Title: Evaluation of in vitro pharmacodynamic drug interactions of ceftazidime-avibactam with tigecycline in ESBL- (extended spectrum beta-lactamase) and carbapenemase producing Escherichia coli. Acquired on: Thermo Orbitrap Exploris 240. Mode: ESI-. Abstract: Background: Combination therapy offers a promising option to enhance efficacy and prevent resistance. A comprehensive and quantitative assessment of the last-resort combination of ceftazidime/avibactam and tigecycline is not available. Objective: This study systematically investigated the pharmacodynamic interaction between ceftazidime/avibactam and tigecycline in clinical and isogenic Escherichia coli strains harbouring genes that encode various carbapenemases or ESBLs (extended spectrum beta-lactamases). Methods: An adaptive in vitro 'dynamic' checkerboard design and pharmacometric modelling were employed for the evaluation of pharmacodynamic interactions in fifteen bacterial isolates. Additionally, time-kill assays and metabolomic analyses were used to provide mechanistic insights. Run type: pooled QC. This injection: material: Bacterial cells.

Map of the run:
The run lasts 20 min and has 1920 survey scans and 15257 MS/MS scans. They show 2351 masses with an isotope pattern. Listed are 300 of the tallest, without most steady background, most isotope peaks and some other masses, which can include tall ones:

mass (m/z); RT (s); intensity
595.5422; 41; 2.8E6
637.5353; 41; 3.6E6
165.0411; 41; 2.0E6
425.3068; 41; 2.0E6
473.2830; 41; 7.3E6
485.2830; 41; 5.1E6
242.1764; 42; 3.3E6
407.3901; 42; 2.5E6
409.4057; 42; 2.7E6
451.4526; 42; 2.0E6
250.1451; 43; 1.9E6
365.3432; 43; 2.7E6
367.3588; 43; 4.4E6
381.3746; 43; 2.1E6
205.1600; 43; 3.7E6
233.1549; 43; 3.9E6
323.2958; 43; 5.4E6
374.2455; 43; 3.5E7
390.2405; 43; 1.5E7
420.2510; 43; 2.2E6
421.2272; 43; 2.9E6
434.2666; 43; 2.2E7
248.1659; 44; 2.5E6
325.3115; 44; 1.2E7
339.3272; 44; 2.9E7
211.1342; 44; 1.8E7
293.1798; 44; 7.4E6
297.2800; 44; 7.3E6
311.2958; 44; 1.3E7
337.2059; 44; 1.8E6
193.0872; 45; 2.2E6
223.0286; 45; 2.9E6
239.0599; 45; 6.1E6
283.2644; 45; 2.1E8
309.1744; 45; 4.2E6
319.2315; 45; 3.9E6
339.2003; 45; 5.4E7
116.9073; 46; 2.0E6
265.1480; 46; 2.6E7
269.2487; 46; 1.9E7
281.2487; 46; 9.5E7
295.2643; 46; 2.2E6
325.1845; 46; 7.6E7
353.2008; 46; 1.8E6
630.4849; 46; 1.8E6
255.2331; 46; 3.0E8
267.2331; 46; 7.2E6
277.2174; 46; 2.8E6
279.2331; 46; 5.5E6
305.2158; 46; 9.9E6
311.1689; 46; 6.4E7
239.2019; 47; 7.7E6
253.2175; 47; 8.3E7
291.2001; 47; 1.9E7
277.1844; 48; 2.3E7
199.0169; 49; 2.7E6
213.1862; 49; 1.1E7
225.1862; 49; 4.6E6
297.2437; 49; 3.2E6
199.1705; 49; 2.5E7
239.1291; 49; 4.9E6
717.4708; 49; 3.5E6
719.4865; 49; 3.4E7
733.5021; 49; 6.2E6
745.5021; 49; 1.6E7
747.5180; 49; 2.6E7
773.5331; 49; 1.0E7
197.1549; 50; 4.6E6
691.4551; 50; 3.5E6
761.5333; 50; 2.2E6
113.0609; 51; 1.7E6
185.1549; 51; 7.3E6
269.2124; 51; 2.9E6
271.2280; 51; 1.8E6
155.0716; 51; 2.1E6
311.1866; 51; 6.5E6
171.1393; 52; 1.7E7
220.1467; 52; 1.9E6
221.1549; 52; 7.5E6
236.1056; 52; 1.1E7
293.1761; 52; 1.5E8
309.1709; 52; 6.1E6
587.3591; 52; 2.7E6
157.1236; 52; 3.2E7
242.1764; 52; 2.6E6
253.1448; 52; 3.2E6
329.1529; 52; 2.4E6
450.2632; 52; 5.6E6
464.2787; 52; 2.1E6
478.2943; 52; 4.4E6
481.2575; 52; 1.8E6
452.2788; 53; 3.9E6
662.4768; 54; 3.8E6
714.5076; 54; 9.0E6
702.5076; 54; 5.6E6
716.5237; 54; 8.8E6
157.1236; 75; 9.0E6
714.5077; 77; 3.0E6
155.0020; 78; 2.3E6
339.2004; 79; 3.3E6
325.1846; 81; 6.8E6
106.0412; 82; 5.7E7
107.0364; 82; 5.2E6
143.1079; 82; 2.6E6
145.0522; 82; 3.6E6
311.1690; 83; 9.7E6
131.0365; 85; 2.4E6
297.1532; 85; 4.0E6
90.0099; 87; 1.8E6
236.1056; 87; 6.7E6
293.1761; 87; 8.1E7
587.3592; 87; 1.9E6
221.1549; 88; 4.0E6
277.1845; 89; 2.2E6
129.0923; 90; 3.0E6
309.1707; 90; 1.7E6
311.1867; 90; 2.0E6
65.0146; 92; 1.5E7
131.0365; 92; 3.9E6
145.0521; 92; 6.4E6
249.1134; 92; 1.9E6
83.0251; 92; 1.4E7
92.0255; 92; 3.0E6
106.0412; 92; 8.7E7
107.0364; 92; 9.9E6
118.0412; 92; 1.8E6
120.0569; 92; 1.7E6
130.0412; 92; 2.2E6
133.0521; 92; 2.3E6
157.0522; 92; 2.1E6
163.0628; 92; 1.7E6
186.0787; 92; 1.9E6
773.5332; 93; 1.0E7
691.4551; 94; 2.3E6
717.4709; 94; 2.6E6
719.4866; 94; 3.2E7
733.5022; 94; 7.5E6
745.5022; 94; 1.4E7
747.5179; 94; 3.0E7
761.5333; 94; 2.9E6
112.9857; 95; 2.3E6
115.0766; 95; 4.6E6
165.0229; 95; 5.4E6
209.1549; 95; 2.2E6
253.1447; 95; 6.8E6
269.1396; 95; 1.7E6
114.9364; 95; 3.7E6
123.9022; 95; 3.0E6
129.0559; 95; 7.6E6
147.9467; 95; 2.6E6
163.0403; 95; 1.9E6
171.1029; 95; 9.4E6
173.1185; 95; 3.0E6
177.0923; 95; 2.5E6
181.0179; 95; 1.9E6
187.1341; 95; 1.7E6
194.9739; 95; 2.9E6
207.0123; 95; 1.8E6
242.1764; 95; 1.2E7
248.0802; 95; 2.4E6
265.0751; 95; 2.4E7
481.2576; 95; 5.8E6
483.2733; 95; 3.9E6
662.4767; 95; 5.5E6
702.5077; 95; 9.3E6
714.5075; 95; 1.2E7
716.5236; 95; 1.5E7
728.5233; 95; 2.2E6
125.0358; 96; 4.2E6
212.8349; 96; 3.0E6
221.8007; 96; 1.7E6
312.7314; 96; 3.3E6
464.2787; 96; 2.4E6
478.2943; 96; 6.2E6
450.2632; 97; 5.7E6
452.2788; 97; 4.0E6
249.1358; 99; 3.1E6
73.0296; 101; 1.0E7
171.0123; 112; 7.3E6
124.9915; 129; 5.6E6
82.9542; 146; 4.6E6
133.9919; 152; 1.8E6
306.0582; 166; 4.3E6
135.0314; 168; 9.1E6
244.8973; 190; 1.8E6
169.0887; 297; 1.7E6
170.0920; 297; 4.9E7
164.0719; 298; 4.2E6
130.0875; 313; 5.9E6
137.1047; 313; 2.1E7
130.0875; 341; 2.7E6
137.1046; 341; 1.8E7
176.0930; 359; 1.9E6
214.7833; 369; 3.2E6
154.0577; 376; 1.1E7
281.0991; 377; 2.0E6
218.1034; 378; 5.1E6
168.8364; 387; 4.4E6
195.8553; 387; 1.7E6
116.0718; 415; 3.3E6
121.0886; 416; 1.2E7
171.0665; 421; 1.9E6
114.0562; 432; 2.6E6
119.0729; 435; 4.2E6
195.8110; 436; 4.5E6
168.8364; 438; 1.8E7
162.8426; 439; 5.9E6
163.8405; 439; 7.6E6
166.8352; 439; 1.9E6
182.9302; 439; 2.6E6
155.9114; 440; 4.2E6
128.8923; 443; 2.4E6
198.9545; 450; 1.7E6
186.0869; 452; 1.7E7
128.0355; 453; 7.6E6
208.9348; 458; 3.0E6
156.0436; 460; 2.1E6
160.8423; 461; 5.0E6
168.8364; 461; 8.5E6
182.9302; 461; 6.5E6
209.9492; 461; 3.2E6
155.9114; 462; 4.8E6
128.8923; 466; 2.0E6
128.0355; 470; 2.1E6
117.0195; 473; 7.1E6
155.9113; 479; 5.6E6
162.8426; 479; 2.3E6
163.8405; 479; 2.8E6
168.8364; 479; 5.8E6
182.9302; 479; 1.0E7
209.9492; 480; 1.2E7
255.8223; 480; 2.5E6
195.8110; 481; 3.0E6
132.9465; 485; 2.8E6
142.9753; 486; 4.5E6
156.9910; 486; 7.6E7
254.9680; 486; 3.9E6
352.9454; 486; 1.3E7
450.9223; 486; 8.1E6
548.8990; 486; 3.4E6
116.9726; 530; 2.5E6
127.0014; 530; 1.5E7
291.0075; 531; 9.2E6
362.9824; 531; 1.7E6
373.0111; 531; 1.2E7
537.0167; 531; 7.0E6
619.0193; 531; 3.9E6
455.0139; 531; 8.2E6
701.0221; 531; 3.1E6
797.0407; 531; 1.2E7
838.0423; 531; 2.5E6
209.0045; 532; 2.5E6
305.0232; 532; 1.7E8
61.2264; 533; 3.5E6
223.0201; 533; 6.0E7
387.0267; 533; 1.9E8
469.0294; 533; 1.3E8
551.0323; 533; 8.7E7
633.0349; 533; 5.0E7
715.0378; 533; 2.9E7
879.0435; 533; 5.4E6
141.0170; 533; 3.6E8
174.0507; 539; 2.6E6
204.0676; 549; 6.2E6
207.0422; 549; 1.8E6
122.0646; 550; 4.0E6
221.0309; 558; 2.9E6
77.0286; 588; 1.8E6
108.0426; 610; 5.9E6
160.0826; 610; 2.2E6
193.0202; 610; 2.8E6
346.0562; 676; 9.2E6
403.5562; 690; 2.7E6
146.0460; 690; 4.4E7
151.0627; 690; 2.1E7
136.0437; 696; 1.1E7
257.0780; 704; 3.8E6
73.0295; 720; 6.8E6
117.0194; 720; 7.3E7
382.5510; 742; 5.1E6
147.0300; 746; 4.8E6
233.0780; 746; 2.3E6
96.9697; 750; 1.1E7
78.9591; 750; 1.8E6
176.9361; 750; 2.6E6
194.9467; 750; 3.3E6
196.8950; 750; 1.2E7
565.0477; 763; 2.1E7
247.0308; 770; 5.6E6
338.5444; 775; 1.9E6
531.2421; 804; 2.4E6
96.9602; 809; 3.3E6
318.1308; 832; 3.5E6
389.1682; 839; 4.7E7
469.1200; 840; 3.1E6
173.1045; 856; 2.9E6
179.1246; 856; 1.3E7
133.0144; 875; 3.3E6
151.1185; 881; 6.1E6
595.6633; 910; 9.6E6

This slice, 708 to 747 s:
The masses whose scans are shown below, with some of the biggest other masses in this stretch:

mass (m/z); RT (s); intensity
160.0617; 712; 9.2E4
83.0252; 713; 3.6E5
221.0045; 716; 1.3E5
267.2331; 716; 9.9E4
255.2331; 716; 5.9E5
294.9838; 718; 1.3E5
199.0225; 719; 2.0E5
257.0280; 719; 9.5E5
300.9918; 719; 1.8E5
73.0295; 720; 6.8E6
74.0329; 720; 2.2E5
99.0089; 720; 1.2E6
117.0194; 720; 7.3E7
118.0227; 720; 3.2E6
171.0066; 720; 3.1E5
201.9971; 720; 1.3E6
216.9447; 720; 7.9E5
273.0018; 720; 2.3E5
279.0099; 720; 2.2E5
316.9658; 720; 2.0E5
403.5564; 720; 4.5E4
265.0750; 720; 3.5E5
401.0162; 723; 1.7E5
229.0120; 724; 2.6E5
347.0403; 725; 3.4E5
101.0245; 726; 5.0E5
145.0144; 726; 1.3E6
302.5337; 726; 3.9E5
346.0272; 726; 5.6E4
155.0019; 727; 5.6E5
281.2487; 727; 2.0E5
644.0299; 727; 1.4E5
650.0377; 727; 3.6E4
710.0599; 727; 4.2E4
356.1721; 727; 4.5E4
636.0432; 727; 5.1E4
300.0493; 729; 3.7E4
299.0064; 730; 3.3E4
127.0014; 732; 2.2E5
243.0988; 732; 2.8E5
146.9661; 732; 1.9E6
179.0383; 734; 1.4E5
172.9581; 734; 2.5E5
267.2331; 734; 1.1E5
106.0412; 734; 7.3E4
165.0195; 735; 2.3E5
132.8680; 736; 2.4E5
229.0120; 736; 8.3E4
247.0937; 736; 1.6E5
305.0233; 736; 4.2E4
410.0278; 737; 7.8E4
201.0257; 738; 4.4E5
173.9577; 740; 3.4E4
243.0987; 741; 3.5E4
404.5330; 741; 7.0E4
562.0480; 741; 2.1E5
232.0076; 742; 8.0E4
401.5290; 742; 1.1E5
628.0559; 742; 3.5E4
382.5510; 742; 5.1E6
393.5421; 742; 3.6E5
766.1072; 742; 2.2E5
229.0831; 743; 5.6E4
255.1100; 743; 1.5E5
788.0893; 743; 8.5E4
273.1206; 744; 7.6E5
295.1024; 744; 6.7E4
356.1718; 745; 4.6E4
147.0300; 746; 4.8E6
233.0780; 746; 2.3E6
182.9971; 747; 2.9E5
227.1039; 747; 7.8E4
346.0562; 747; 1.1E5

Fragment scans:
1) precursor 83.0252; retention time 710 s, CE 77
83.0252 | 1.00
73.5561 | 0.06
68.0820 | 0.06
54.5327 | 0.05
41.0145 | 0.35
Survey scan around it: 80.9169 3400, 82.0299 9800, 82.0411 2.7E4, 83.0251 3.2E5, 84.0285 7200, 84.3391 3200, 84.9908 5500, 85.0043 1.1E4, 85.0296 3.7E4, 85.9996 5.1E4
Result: The ion is C3H3N2O-. A better scan would help confirm this. Confidence 0.98.
Chance of each structure for C3H4N2O [M-H]-: 1,3-Dihydroimidazol-2-one, O=c1[nH]cc[nH]1, p=0.26; Cyanoacetamide, N#CCC(N)=O, p=0.04; 4H-1,3-oxazol-5-imine, N=C1CN=CO1, p=0.04; not listed, p=0.66

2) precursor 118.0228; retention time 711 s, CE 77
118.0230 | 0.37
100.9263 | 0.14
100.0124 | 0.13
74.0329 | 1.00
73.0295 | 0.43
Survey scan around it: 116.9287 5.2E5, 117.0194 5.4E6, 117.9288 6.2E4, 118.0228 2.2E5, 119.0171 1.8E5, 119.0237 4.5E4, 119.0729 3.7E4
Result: The ion is C4H5O4-. What was isolated is the M+1 isotope of that ion.

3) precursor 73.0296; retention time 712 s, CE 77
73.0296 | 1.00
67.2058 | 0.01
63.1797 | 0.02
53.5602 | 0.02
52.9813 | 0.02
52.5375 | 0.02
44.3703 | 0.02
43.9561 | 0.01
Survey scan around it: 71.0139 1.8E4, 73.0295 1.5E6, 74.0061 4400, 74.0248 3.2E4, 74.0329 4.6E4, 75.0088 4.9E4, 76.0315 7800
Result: Tentative composition C3H5O2-. A better scan would help confirm this.

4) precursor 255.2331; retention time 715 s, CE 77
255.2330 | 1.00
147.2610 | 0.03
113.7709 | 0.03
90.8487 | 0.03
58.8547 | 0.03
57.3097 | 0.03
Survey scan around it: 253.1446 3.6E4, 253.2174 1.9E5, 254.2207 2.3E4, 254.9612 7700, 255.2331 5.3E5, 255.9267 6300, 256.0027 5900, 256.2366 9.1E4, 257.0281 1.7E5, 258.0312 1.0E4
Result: The ion is C16H31O2-. A better scan would help confirm this.

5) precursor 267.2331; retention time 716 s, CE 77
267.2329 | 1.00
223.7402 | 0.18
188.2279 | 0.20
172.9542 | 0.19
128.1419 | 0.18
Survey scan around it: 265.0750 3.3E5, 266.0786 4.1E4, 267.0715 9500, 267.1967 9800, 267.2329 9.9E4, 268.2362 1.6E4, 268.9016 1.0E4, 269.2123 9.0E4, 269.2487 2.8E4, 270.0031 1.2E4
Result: Tentative composition C17H31O2-.

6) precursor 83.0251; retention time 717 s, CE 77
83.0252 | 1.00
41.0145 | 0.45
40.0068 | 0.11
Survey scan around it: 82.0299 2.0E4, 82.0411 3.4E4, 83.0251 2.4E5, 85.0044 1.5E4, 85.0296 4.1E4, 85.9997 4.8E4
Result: Ion C3H3N2O-, likely [M-H]- of C3H4N2O; structure open. Confidence 0.98.
Chance of each structure for C3H4N2O [M-H]-: N-cyanoacetamide, CC(=O)NC#N, p=0.45; not listed, p=0.55

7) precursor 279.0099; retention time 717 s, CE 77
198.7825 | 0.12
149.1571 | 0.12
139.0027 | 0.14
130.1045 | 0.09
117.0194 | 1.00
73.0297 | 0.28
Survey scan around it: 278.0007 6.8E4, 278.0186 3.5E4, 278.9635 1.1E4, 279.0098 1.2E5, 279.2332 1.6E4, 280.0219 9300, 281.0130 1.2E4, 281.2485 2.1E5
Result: No confident formula. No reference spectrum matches.

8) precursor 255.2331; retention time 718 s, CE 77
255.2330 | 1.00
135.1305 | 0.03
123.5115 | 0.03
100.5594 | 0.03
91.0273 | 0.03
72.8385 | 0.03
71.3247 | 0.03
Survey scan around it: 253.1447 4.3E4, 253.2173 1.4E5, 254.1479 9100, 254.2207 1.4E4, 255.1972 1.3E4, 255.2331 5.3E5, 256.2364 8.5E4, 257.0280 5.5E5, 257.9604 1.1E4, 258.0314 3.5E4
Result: The ion is C16H31O2-. A better scan would help confirm this.

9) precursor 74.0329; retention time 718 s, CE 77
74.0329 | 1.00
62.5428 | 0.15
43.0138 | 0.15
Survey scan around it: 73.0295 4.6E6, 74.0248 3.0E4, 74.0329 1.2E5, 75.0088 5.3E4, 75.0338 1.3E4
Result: The ion is C3H5O2-. What was isolated is the M+1 isotope of that ion.

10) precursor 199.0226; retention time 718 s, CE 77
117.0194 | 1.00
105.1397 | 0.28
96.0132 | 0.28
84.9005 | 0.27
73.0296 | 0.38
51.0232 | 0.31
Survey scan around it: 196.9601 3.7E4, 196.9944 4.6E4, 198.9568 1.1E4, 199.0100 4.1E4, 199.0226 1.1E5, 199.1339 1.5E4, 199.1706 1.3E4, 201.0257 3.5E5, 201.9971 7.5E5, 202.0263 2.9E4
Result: Tentative composition C6H8NaO6-. Another ion of the same compound would help confirm this. Confidence 0.69.
Assigned peaks: m/z 51.0232 C4H3-; m/z 73.0296 C3H5O2-; m/z 117.0194 C4H5O4-

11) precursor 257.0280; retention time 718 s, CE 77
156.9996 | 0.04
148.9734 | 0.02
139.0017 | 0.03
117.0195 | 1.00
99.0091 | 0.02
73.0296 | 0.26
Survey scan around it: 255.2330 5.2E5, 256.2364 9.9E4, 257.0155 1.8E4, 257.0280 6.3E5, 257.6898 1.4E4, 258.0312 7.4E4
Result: No confident formula. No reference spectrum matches.

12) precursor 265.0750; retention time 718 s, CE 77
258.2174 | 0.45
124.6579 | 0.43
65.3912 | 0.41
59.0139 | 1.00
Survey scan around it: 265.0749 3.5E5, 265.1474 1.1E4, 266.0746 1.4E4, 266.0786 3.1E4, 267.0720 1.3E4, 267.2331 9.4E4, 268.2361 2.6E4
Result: The ion is C10H17O6S-. A better scan would help confirm this. Some main peaks are unassigned, so the spectrum may be mixed.

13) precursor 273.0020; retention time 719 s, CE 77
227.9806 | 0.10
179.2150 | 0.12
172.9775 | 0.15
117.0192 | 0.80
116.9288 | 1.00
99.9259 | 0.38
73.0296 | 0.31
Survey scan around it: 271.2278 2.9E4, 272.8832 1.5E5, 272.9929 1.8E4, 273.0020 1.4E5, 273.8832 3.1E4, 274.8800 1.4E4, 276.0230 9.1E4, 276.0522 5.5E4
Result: No confident formula. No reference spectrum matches. The spectrum may be mixed.

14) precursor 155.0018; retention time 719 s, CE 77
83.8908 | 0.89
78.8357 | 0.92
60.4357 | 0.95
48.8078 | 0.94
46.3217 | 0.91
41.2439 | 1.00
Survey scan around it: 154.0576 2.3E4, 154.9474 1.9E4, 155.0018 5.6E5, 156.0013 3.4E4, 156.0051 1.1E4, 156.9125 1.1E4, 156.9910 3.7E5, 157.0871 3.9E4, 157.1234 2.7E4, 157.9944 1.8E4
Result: Tentative composition C3H7O5S-. A better scan would help confirm this. Some main peaks are unassigned, so the spectrum may be mixed.

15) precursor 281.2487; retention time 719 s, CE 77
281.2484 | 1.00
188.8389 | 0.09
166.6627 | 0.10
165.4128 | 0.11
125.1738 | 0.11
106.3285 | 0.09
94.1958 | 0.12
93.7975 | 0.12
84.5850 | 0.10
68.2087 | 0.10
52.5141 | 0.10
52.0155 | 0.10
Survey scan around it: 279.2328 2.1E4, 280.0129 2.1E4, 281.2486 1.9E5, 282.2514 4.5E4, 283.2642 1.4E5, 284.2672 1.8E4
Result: Tentative composition C18H33O2-. A better scan would help confirm this.

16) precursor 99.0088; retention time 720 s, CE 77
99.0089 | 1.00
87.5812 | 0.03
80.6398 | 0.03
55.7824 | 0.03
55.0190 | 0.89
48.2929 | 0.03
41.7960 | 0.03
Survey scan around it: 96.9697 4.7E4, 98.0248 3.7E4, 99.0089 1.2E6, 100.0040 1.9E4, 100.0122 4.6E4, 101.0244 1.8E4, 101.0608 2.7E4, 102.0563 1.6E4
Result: Ion C4H3O3-, likely [M-H]- of C4H4O3; structure open. A better scan would help confirm this. Confidence 0.88.
Assigned peaks: m/z 55.0190 C3H3O-; m/z 99.0089 C4H3O3- (precursor)
Chance of each structure for C4H4O3 [M-H]-: Succinic anhydride, O=C1CCC(=O)O1, p=0.31; not listed, p=0.69

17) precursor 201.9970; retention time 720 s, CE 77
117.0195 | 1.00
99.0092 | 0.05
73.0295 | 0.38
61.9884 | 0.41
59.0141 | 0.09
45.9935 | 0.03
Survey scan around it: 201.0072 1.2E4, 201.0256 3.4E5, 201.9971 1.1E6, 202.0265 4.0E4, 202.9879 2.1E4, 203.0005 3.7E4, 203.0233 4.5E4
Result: No confident formula. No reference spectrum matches.

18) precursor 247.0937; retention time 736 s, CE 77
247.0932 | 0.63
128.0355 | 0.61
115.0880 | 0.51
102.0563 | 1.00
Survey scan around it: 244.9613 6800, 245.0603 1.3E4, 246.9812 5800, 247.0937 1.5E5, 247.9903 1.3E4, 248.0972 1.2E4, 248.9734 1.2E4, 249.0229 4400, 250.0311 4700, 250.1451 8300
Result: [M-H]- of C9H16N2O6; probably Thr-Glu, CC(O)C(N)C(=O)NC(CCC(=O)O)C(=O)O or a near isomer. Confidence 0.77. Likely class: Carboxylic acids and derivatives.
Assigned peaks: m/z 102.0563 C4H8NO2-; m/z 115.0880 C5H11N2O-; m/z 128.0355 C5H6NO3-; m/z 247.0932 C9H15N2O6- (precursor)

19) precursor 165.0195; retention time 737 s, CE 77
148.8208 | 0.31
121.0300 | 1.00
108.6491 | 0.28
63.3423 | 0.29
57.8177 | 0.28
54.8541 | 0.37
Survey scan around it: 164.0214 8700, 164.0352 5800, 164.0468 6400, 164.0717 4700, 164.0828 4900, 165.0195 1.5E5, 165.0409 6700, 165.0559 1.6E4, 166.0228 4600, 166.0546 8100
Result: The ion is C8H5O4-. A better scan would help confirm this. Some main peaks are unassigned, so the spectrum may be mixed.

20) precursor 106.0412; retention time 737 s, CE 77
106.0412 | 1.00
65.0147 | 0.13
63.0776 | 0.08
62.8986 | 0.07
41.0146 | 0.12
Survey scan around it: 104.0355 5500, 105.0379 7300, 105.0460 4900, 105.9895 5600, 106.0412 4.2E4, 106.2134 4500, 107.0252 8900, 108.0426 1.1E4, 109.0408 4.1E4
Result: Ion C5H4N3-, likely [M-H]- of C5H5N3; structure open. Confidence 0.90.
Assigned peaks: m/z 65.0147 C3HN2-; m/z 106.0412 C5H4N3- (precursor)

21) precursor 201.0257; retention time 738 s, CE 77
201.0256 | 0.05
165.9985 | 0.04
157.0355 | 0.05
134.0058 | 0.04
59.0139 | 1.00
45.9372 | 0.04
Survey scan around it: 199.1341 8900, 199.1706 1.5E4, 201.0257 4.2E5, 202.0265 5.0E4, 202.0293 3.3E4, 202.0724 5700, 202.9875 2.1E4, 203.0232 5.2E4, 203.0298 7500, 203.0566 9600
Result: Formula candidates: C5H13O4S2-, score 0.13. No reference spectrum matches.

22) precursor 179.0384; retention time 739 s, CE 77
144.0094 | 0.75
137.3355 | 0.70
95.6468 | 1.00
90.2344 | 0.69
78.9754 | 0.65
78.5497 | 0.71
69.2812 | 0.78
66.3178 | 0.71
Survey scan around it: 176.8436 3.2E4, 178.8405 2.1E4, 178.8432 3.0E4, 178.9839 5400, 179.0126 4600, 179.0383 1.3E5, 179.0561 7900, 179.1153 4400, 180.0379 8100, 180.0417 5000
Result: Reads as inorganic or metal-containing ion. A better scan would help confirm this. Confidence 0.78.

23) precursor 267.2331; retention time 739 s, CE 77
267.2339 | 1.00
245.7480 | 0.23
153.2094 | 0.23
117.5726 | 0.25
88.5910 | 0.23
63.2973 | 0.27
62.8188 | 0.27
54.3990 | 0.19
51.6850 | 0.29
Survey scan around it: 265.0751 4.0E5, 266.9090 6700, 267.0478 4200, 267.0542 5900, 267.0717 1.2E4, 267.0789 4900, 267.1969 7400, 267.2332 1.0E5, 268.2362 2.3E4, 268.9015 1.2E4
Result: Tentative composition C17H31O2-. A better scan would help confirm this. Some main peaks are unassigned, so the spectrum may be mixed.

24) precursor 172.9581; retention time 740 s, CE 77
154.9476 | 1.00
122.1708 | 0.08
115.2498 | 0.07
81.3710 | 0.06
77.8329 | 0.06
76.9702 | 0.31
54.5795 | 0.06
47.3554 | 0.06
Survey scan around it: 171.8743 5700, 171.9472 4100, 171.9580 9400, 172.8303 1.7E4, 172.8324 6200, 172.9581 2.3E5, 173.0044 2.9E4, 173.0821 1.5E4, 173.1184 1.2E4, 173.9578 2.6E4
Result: Tentative composition C2H5O5S2-. A better scan would help confirm this. Confidence 0.84.
Assigned peaks: m/z 76.9702 CHO2S-; m/z 154.9476 C2H3O4S2-

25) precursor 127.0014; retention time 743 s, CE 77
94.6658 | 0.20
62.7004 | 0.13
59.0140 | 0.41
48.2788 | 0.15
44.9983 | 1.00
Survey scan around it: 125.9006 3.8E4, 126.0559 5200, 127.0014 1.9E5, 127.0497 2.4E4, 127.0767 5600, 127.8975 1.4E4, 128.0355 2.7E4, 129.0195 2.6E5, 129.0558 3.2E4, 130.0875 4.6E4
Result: Probably not a sample metabolite as such: salt cluster ion, C3H4O4Na-. Confidence 0.97.

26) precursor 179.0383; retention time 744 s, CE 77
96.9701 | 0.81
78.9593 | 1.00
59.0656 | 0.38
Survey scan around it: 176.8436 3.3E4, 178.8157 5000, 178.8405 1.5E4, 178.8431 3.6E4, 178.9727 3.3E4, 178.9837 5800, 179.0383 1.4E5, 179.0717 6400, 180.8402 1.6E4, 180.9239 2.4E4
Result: Reads as inorganic or metal-containing ion. A better scan would help confirm this. Confidence 0.78.

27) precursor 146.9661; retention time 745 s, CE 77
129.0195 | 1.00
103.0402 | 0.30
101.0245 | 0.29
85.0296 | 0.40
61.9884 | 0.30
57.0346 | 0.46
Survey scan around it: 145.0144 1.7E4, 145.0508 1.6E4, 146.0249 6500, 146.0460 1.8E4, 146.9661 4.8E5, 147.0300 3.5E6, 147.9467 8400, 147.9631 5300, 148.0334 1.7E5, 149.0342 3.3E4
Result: No confident formula. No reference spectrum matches. The spectrum may be mixed.

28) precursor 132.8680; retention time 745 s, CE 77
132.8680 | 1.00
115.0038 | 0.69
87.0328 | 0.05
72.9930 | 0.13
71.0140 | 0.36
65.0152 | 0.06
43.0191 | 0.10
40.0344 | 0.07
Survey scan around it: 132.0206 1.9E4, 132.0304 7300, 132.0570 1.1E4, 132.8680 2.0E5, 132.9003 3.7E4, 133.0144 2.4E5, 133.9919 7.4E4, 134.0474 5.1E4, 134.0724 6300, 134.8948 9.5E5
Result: No confident formula. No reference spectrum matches. The spectrum may be mixed.

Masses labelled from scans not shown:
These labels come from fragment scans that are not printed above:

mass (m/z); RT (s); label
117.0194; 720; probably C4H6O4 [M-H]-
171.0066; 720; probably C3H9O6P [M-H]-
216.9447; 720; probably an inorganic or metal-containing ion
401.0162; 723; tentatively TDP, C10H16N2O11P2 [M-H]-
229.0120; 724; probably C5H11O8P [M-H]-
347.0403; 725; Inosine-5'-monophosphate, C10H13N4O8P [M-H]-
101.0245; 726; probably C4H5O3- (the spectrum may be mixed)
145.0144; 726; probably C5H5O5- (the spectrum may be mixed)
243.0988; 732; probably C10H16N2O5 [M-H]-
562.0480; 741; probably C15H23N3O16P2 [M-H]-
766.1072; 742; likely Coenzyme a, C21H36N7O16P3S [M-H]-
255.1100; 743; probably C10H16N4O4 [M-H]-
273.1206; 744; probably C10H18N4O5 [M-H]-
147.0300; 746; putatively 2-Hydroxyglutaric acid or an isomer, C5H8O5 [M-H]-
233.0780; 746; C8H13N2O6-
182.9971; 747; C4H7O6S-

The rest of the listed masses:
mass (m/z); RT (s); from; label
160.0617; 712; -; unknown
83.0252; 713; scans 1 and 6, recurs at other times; probably C3H4N2O [M-H]- (perhaps background, or a peak's tail)
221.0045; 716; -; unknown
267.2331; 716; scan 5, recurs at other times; tentatively C17H31O2- (perhaps background, or a peak's tail)
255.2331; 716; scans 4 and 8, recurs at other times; probably C16H31O2- (perhaps background, or a peak's tail)
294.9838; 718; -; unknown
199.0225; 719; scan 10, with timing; probably [M-H+CH3COONa]- of the molecule that gives 117.0194 (C4H6O4)
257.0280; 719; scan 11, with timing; probably [2M+Na-2H]- of the molecule that gives 117.0194 (C4H6O4)
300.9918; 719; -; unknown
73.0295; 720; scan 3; tentatively C3H5O2-
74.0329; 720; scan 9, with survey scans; probably an isotope peak of 73.0295
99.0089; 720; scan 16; probably C4H4O3 [M-H]-
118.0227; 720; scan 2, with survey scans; probably an isotope peak of 117.0194
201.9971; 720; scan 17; unknown
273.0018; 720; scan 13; unknown
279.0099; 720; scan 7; unknown
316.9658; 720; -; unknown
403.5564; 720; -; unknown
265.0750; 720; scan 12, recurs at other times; probably C10H17O6S- (the spectrum may be mixed) (perhaps background, or a peak's tail)
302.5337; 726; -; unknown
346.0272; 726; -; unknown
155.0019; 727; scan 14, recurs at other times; tentatively C3H7O5S- (the spectrum may be mixed) (perhaps background, or a peak's tail)
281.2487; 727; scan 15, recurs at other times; tentatively C18H33O2- (perhaps background, or a peak's tail)
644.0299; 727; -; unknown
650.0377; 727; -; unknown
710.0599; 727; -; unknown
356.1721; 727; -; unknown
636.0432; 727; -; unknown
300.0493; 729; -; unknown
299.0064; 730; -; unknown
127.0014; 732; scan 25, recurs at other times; probably a salt cluster ion (perhaps background, or a peak's tail)
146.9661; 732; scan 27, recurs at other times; unknown (perhaps background, or a peak's tail)
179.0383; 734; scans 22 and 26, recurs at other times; probably an inorganic or metal-containing ion (perhaps background, or a peak's tail)
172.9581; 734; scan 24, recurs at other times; tentatively C2H5O5S2- (perhaps background, or a peak's tail)
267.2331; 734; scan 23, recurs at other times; tentatively C17H31O2- (the spectrum may be mixed) (perhaps background, or a peak's tail)
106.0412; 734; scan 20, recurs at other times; probably C5H5N3 [M-H]- (perhaps background, or a peak's tail)
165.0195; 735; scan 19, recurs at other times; probably C8H5O4- (the spectrum may be mixed) (perhaps background, or a peak's tail)
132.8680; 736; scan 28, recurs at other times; unknown (perhaps background, or a peak's tail)
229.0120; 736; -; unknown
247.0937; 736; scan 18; likely Thr-Glu or an isomer, C9H16N2O6 [M-H]-
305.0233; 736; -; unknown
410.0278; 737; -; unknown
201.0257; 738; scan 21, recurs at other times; unknown (perhaps background, or a peak's tail)
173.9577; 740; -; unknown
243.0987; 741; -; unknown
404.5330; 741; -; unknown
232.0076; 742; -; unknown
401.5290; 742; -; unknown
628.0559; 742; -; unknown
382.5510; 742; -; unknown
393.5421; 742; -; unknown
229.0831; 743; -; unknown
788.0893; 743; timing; probably [M+Na-2H]- of the molecule that gives 766.1072 (likely Coenzyme a)
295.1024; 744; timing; probably [M+Na-2H]- of the molecule that gives 273.1206 (C10H18N4O5)
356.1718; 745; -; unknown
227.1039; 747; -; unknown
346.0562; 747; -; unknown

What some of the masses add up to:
- At 720 s, 3 masses probably come from one molecule, C4H6O4: 117.0194 [M-H]-, 199.0225 [M-H+CH3COONa]- and 257.0280 [2M+Na-2H]-.
- At 742 s, 2 masses probably come from one molecule, likely Coenzyme a (C21H36N7O16P3S): 766.1072 [M-H]- and 788.0893 [M+Na-2H]-.
- At 744 s, 2 masses probably come from one molecule, C10H18N4O5: 273.1206 [M-H]- and 295.1024 [M+Na-2H]-.